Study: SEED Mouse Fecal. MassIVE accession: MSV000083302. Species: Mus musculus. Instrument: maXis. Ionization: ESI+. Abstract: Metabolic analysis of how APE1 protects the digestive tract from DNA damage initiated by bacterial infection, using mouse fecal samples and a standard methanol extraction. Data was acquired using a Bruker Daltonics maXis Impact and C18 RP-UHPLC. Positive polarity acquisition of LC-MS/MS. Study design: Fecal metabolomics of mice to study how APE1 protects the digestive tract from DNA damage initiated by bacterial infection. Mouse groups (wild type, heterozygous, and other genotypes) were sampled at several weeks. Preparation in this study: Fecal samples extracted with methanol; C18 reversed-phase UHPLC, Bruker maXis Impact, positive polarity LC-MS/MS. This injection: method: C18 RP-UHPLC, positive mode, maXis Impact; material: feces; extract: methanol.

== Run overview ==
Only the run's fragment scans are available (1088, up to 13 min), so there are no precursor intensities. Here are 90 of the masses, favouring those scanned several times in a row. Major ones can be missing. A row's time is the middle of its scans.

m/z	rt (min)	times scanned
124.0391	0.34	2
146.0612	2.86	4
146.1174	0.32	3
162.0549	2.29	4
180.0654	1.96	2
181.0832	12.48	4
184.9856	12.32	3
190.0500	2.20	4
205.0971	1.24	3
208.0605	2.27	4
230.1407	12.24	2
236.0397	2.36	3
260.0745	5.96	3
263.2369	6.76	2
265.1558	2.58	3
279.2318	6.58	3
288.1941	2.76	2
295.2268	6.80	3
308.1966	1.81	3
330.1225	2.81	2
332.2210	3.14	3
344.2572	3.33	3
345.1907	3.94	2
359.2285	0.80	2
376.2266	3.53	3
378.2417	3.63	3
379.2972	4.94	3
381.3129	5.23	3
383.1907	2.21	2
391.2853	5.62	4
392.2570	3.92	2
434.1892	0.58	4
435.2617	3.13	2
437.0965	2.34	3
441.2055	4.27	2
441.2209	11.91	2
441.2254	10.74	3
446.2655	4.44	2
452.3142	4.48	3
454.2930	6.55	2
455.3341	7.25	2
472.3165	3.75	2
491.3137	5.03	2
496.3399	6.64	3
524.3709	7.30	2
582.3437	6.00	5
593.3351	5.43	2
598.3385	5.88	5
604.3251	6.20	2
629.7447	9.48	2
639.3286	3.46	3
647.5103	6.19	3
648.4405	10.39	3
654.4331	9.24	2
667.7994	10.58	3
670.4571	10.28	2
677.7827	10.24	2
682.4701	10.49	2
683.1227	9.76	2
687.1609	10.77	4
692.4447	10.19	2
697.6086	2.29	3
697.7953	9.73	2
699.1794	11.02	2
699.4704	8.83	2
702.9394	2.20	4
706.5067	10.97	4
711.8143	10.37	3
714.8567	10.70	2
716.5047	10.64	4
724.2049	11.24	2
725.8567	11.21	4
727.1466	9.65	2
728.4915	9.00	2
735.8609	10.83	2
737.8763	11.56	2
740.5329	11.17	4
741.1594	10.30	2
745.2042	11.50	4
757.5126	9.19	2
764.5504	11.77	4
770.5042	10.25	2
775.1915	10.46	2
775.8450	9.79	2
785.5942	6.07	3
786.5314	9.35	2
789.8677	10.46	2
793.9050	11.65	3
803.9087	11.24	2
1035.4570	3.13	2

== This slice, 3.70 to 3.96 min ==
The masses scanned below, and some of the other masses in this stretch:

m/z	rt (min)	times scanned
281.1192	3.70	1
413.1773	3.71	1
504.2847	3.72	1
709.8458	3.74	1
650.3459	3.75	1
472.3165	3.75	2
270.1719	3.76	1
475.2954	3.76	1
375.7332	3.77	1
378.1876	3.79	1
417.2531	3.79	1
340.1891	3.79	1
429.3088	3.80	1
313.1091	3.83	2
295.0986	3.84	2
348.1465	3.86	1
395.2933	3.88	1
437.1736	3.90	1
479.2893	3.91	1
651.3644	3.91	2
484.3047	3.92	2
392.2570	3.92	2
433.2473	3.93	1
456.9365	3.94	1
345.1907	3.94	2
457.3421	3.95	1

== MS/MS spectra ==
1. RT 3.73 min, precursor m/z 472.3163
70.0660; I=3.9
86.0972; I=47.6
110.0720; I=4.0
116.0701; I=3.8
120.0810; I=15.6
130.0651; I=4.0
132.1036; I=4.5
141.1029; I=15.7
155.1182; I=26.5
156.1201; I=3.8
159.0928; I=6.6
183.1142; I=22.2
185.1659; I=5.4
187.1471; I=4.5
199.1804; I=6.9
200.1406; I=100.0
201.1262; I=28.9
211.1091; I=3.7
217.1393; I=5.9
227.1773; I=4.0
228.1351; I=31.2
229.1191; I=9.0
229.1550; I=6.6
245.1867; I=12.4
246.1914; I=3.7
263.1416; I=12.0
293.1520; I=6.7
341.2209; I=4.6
Ion C22H42N5O6+, likely [M+H]+ of C22H41N5O6; structure open.
Peaks:
m/z 245.1867 C12H25N2O3+
m/z 229.1550 C11H21N2O3+
m/z 229.1191 C10H17N2O4+
m/z 228.1351 C10H18N3O3+
m/z 227.1773 C12H23N2O2+
m/z 199.1804 C11H23N2O+
m/z 187.1471 C14H19+
m/z 185.1659 C10H21N2O+
m/z 183.1142 C9H15N2O2+
m/z 159.0928 C10H11N2+
m/z 155.1182 C8H15N2O+
m/z 141.1029 C7H13N2O+
m/z 120.0810 C8H10N+
m/z 110.0720 C5H8N3+
m/z 86.0972 C5H12N+

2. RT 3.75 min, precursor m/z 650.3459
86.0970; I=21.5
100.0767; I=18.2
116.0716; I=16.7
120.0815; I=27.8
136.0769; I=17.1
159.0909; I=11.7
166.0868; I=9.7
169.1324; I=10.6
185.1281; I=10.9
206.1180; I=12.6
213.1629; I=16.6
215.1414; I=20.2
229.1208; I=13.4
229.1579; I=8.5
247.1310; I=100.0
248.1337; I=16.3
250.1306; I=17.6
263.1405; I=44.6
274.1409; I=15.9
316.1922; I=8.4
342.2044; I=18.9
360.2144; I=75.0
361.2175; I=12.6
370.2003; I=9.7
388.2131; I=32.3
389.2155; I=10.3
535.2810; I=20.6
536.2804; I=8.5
Ion formula probably C31H48N5O10+. This scan alone may not settle the call.
Peaks:
m/z 536.2804 C30H38N3O6+
m/z 388.2131 C22H30NO5+
m/z 316.1922 C19H26NO3+
m/z 274.1409 C11H20N3O5+
m/z 263.1405 C14H19N2O3+
m/z 229.1579 C16H21O+
m/z 213.1629 C16H21+
m/z 206.1180 C12H16NO2+
m/z 185.1281 C9H17N2O2+
m/z 166.0868 C9H12NO2+
m/z 159.0909 C10H11N2+
m/z 136.0769 C8H10NO+
m/z 120.0815 C8H10N+
m/z 116.0716 C5H10NO2+
m/z 100.0767 C5H10NO+
m/z 86.0970 C5H12N+

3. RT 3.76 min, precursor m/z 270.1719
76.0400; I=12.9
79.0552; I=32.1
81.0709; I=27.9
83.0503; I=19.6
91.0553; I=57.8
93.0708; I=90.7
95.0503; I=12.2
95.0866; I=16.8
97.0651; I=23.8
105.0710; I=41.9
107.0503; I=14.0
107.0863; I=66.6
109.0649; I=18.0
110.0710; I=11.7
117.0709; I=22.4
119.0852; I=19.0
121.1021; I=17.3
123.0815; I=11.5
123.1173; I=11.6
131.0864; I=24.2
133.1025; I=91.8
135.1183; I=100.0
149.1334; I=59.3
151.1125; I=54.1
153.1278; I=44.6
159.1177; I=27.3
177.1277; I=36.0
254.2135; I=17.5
Ion C14H24NO4+, likely [M+H]+ of C14H23NO4; structure open. Class: Carboxylic acids and derivatives.
Possible structures for C14H23NO4 [M+H]+ (probability):
CCCCCC1C(=O)CCC1CC(=O)NCC(=O)O (in silico) 0.12
none of these 0.88
Peaks:
m/z 177.1277 C12H17O+ (loss of C2H7NO3)
m/z 159.1177 C12H15+
m/z 153.1278 C10H17O+
m/z 151.1125 C10H15O+
m/z 149.1334 C11H17+
m/z 135.1183 C10H15+
m/z 133.1025 C10H13+
m/z 131.0864 C10H11+
m/z 123.1173 C9H15+
m/z 123.0815 C8H11O+
m/z 121.1021 C9H13+
m/z 119.0852 C9H11+
m/z 117.0709 C9H9+
m/z 109.0649 C7H9O+
m/z 107.0863 C8H11+
m/z 107.0503 C7H7O+
m/z 105.0710 C8H9+
m/z 97.0651 C6H9O+
m/z 95.0866 C7H11+
m/z 95.0503 C6H7O+
m/z 93.0708 C7H9+
m/z 91.0553 C7H7+
m/z 83.0503 C5H7O+
m/z 81.0709 C6H9+
m/z 79.0552 C6H7+
m/z 76.0400 C2H6NO2+

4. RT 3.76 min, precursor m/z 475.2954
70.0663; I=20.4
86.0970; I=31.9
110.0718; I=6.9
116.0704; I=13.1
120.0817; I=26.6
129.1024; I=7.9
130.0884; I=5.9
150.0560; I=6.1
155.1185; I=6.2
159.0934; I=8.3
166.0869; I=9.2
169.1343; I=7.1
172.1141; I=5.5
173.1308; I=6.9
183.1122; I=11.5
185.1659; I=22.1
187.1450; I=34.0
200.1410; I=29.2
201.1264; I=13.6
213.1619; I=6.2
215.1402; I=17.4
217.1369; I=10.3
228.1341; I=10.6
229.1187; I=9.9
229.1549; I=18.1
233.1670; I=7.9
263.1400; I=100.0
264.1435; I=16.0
Ion C25H39N4O5+, likely [M+H]+ of C25H38N4O5; structure open.
Peaks:
m/z 263.1400 C14H19N2O3+
m/z 233.1670 C14H21N2O+
m/z 229.1549 C11H21N2O3+
m/z 229.1187 C10H17N2O4+
m/z 228.1341 C10H18N3O3+
m/z 215.1402 C10H19N2O3+
m/z 213.1619 C16H21+
m/z 201.1264 C14H17O+
m/z 187.1450 C9H19N2O2+
m/z 185.1659 C10H21N2O+
m/z 183.1122 C9H15N2O2+
m/z 169.1343 C9H17N2O+
m/z 166.0869 C9H12NO2+
m/z 155.1185 C8H15N2O+
m/z 150.0560 C8H8NO2+
m/z 129.1024 C6H13N2O+
m/z 120.0817 C8H10N+
m/z 116.0704 C5H10NO2+
m/z 110.0718 C5H8N3+
m/z 86.0970 C5H12N+
m/z 70.0663 C4H8N+

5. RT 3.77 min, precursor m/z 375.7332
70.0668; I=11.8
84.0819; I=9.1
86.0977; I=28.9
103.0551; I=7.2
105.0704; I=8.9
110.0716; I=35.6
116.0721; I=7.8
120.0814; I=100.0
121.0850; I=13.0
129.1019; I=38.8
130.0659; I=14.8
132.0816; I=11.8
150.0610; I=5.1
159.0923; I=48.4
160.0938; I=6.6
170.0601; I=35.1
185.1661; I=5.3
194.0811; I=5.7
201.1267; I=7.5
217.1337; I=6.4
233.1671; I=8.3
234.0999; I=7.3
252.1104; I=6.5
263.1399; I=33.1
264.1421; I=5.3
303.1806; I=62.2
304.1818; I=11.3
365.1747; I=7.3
Low-mass fragments fit 132.0816 C9H10N+, 130.0659 C9H8N+, 120.0814 C8H10N+, 116.0721 C5H10NO2+, 105.0704 C8H9+, 103.0551 C8H7+, 86.0977 C5H12N+, 84.0819 C5H10N+. No formula scored well. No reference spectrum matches.

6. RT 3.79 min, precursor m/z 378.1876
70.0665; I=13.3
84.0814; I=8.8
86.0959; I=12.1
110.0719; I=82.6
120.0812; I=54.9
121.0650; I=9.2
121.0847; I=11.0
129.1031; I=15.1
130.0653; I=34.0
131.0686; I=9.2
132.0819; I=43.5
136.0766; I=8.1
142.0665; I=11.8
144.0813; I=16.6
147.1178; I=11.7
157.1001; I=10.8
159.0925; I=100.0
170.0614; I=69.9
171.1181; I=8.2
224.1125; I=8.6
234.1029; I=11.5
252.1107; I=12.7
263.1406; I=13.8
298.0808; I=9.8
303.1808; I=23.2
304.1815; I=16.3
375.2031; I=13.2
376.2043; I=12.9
Low-mass fragments fit 147.1178 C11H15+, 144.0813 C10H10N+, 132.0819 C9H10N+, 130.0653 C9H8N+, 120.0812 C8H10N+, 86.0959 C5H12N+, 84.0814 C5H10N+, 70.0665 C4H8N+. No formula scored well. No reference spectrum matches.

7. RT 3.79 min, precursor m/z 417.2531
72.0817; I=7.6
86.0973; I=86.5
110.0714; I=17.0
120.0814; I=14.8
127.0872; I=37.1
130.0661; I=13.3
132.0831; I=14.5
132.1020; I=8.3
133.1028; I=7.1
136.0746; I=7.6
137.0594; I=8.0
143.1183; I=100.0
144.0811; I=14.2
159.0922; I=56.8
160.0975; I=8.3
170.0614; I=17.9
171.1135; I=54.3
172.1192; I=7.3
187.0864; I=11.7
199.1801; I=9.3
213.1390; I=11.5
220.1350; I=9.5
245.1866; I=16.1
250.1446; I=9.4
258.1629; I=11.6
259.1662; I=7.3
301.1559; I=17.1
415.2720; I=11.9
Low-mass fragments fit 144.0811 C10H10N+, 130.0661 C9H8N+, 120.0814 C8H10N+, 86.0973 C5H12N+, 72.0817 C4H10N+. No formula scored well. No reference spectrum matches.

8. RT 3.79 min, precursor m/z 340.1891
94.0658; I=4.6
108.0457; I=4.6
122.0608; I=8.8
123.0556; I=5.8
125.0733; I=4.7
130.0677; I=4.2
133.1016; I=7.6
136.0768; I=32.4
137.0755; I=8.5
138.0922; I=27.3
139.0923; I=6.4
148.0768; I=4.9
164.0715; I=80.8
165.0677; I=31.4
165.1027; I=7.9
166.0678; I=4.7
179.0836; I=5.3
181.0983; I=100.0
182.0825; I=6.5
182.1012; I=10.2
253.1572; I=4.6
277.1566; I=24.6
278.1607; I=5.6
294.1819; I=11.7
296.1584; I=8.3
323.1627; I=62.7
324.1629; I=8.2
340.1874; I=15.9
Ion formula probably C16H26N3O5+. This scan alone may not settle the call.
Peaks:
m/z 340.1874 precursor
m/z 323.1627 C16H23N2O5+ (loss of NH3)
m/z 296.1584 C14H22N3O4+ (loss of C2H4O)
m/z 294.1819 C15H24N3O3+ (loss of CH2O2)
m/z 277.1566 C15H21N2O3+ (loss of CH5NO2)
m/z 182.0825 C9H12NO3+
m/z 181.0983 C9H13N2O2+
m/z 165.1027 C9H13N2O+
m/z 164.0715 C9H10NO2+
m/z 148.0768 C9H10NO+
m/z 138.0922 C8H12NO+
m/z 136.0768 C8H10NO+
m/z 133.1016 C10H13+
m/z 123.0556 C6H7N2O+
m/z 122.0608 C7H8NO+
m/z 108.0457 C6H6NO+
m/z 94.0658 C6H8N+

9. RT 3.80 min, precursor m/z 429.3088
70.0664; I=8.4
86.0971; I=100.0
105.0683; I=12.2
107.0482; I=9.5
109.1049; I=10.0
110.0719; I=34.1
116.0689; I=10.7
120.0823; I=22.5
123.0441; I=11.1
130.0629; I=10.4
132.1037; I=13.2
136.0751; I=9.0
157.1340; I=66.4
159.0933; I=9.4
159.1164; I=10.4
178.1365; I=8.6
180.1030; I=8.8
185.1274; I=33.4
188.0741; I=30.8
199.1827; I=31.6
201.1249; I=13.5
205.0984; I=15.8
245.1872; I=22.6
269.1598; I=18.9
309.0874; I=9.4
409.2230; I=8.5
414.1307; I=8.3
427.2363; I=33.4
Ion C21H41N4O5+, likely [M+H]+ of C21H40N4O5; structure open.
Peaks:
m/z 269.1598 C12H21N4O3+
m/z 245.1872 C12H25N2O3+
m/z 205.0984 C11H13N2O2+
m/z 201.1249 C9H17N2O3+
m/z 185.1274 C9H17N2O2+
m/z 180.1030 C10H14NO2+
m/z 159.1164 C12H15+
m/z 157.1340 C8H17N2O+
m/z 136.0751 C8H10NO+
m/z 123.0441 C7H7O2+
m/z 110.0719 C5H8N3+
m/z 107.0482 C7H7O+
m/z 86.0971 C5H12N+
m/z 70.0664 C4H8N+

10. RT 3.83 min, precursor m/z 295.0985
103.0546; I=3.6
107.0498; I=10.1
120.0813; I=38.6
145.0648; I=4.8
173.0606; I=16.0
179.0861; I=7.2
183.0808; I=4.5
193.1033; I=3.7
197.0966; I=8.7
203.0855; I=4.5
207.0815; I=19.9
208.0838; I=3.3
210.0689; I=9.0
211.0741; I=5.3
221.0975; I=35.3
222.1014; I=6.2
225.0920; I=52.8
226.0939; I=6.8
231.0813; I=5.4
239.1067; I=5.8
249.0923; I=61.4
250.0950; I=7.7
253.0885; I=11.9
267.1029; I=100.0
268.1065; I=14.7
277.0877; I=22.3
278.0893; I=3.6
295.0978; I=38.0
Neutral losses: H2O to 277.0877, CO to 267.1029, CH2O2 to 249.0923, C2H2O3 to 221.0975. Low-mass fragments fit 120.0813 C8H10N+. No formula scored well. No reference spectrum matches. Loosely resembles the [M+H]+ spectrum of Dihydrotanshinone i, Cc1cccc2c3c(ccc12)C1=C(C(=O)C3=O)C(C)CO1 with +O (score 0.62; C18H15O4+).

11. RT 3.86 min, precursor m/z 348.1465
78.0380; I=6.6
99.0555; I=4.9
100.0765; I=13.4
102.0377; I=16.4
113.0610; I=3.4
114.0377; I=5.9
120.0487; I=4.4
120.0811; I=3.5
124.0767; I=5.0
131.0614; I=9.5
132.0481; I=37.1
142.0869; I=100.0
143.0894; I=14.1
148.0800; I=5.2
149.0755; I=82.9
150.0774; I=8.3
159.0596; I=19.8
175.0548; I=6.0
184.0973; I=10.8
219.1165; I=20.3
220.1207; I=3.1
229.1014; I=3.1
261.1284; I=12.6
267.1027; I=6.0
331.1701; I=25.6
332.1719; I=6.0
Ion formula probably C18H22NO6+. This scan alone may not settle the call. Some main peaks are unassigned, so the spectrum may be mixed.

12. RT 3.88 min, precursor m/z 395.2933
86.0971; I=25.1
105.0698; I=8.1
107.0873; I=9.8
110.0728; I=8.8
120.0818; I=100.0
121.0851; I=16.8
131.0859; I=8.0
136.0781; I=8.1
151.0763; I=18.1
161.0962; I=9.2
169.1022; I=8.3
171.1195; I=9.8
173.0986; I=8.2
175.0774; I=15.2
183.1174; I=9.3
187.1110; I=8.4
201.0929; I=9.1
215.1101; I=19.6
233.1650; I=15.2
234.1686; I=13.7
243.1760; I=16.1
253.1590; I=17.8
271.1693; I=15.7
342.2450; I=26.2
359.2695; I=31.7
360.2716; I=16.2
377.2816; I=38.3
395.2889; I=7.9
Ion formula probably C22H39N2O4+. This scan alone may not settle the call.
Peaks:
m/z 395.2889 precursor
m/z 377.2816 C22H37N2O3+ (loss of H2O)
m/z 359.2695 C22H35N2O2+ (loss of 2 H2O)
m/z 342.2450 C22H32NO2+ (loss of 2 H2O + NH3)
m/z 234.1686 C11H24NO4+
m/z 233.1650 C14H21N2O+
m/z 201.0929 C13H13O2+
m/z 187.1110 C13H15O+
m/z 183.1174 C14H15+
m/z 169.1022 C13H13+
m/z 161.0962 C11H13O+
m/z 151.0763 C9H11O2+
m/z 131.0859 C10H11+
m/z 120.0818 C8H10N+
m/z 105.0698 C8H9+
m/z 86.0971 C5H12N+

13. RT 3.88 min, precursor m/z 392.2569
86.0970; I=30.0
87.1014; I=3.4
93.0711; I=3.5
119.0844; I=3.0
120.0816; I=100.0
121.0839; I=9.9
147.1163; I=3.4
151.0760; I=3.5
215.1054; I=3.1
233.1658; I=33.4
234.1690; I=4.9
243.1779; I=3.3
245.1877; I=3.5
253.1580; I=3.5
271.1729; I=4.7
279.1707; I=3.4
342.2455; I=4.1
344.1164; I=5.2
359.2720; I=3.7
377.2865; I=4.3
[M+H]+ of C21H33N3O4; a weak lead is Phe-Ile-Leu, CCC(C)C(NC(=O)C(N)Cc1ccccc1)C(=O)NC(CC(C)C)C(=O)O or something close to it. Class: Polypeptides.
Peaks:
m/z 233.1658 C14H21N2O+
m/z 120.0816 C8H10N+
m/z 86.0970 C5H12N+

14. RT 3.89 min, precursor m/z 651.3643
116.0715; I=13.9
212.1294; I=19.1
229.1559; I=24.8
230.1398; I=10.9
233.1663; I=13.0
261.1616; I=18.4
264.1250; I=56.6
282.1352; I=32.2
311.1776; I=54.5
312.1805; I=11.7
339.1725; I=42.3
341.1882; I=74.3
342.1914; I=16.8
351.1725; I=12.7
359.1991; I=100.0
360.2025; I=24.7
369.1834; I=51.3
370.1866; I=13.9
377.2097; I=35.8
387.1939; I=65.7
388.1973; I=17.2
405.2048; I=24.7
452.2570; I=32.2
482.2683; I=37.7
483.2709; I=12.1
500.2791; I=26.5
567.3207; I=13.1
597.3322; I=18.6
Ion C32H51N4O10+, likely [M+H]+ of C32H50N4O10; structure open. This scan alone may not settle the call.
Possible structures for C32H50N4O10 [M+H]+ (probability):
CC(C)CC(NC(=O)C(Cc1ccccc1)NCC(=O)C(O)C(O)C(O)CO)C(=O)NC(CC(C)C)C(=O)N1CCCC1C(=O)O (in silico) 0.14
none of these 0.86
Peaks:
m/z 597.3322 C32H45N4O7+ (loss of 3 H2O)
m/z 482.2683 C20H40N3O10+
m/z 405.2048 C21H29N2O6+
m/z 377.2097 C20H29N2O5+
m/z 359.1991 C20H27N2O4+
m/z 282.1352 C14H20NO5+
m/z 264.1250 C14H18NO4+
m/z 233.1663 C14H21N2O+
m/z 230.1398 C11H20NO4+
m/z 229.1559 C11H21N2O3+
m/z 212.1294 C11H18NO3+
m/z 116.0715 C5H10NO2+

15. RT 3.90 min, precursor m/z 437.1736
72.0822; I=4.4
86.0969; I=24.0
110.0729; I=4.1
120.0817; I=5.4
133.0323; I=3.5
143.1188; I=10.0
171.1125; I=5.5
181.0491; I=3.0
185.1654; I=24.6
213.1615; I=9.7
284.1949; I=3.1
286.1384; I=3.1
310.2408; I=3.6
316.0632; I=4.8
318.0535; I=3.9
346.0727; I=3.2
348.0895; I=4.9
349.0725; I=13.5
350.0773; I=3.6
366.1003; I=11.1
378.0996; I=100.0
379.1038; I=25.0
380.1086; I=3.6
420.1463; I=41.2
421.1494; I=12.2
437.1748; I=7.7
Neutral losses: NH3 to 420.1463, C3H9N to 378.0996. Low-mass fragments fit 120.0817 C8H10N+, 86.0969 C5H12N+. Candidate ion formulas, none certain: C24H25N2O6+ 0.18. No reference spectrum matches.

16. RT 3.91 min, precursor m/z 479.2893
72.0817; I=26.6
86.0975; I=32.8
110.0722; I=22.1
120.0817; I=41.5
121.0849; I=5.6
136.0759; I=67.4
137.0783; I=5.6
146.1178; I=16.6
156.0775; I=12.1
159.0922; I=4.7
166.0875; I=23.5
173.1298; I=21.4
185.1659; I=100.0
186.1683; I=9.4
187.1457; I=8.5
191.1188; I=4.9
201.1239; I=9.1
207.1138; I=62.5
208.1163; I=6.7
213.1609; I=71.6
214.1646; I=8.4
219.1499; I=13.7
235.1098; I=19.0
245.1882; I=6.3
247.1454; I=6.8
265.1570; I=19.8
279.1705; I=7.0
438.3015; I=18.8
Low-mass fragments fit 120.0817 C8H10N+, 86.0975 C5H12N+, 72.0817 C4H10N+. Candidate ion formulas, none certain: C29H39N2O4+ 0.09. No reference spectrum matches.

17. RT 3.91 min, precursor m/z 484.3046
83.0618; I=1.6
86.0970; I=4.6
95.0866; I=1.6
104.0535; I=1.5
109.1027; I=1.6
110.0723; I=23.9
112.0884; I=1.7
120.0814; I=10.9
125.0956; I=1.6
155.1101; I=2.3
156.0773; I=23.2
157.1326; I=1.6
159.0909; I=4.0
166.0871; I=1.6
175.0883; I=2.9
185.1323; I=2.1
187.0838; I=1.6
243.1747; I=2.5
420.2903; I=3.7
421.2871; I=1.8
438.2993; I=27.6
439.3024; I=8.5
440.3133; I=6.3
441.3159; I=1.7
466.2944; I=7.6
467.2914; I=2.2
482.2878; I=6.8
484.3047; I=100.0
Neutral losses: H2O to 466.2944, CO2 to 440.3133, CH2O2 to 438.2993, CH2O2 + H2O to 420.2903. Low-mass fragments fit 120.0814 C8H10N+, 95.0866 C7H11+, 86.0970 C5H12N+, 83.0618 C4H7N2+. Candidate ion formulas, none certain: C24H42N3O7+ 0.17. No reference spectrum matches.

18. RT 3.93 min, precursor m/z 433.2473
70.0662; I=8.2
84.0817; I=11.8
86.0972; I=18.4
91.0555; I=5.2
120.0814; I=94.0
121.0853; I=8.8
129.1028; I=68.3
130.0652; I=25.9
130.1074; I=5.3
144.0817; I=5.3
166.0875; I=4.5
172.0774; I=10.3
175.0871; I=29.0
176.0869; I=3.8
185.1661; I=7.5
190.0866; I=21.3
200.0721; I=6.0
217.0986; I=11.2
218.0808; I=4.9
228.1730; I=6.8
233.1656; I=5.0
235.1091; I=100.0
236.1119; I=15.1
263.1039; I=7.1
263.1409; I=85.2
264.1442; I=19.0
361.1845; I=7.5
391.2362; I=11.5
Neutral losses: C2H2O to 391.2362. Low-mass fragments fit 144.0817 C10H10N+, 130.0652 C9H8N+, 120.0814 C8H10N+, 86.0972 C5H12N+, 84.0817 C5H10N+, 70.0662 C4H8N+. No formula scored well. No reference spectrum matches.

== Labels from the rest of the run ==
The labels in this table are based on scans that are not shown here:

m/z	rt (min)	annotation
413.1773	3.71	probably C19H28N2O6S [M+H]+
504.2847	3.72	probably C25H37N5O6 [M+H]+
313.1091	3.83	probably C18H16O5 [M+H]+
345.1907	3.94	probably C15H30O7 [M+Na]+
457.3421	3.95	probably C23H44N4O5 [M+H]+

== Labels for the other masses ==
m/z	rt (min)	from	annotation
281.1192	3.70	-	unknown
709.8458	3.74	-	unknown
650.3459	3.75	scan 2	tentatively C31H48N5O10+
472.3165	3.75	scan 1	probably C22H41N5O6 [M+H]+
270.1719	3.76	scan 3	probably C14H23NO4 [M+H]+
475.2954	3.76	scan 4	probably C25H38N4O5 [M+H]+
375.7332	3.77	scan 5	unknown
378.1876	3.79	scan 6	unknown
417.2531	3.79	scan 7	unknown
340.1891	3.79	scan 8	tentatively C16H26N3O5+
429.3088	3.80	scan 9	probably C21H40N4O5 [M+H]+
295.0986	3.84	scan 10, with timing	probably [M+H-H2O]+ of the molecule that gives 313.1091 (C18H16O5)
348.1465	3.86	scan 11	tentatively C18H22NO6+ (the spectrum may be mixed)
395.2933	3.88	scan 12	tentatively C22H39N2O4+
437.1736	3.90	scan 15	unknown
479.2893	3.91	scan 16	unknown
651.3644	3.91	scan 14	probably C32H50N4O10 [M+H]+
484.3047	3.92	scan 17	unknown
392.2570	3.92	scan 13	tentatively Phe-Ile-Leu or an isomer, C21H33N3O4 [M+H]+
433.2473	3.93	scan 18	unknown
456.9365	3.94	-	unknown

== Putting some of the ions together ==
- At 3.83 min, 2 masses probably come from one molecule, C18H16O5: 313.1091 [M+H]+ and 295.0986 [M+H-H2O]+.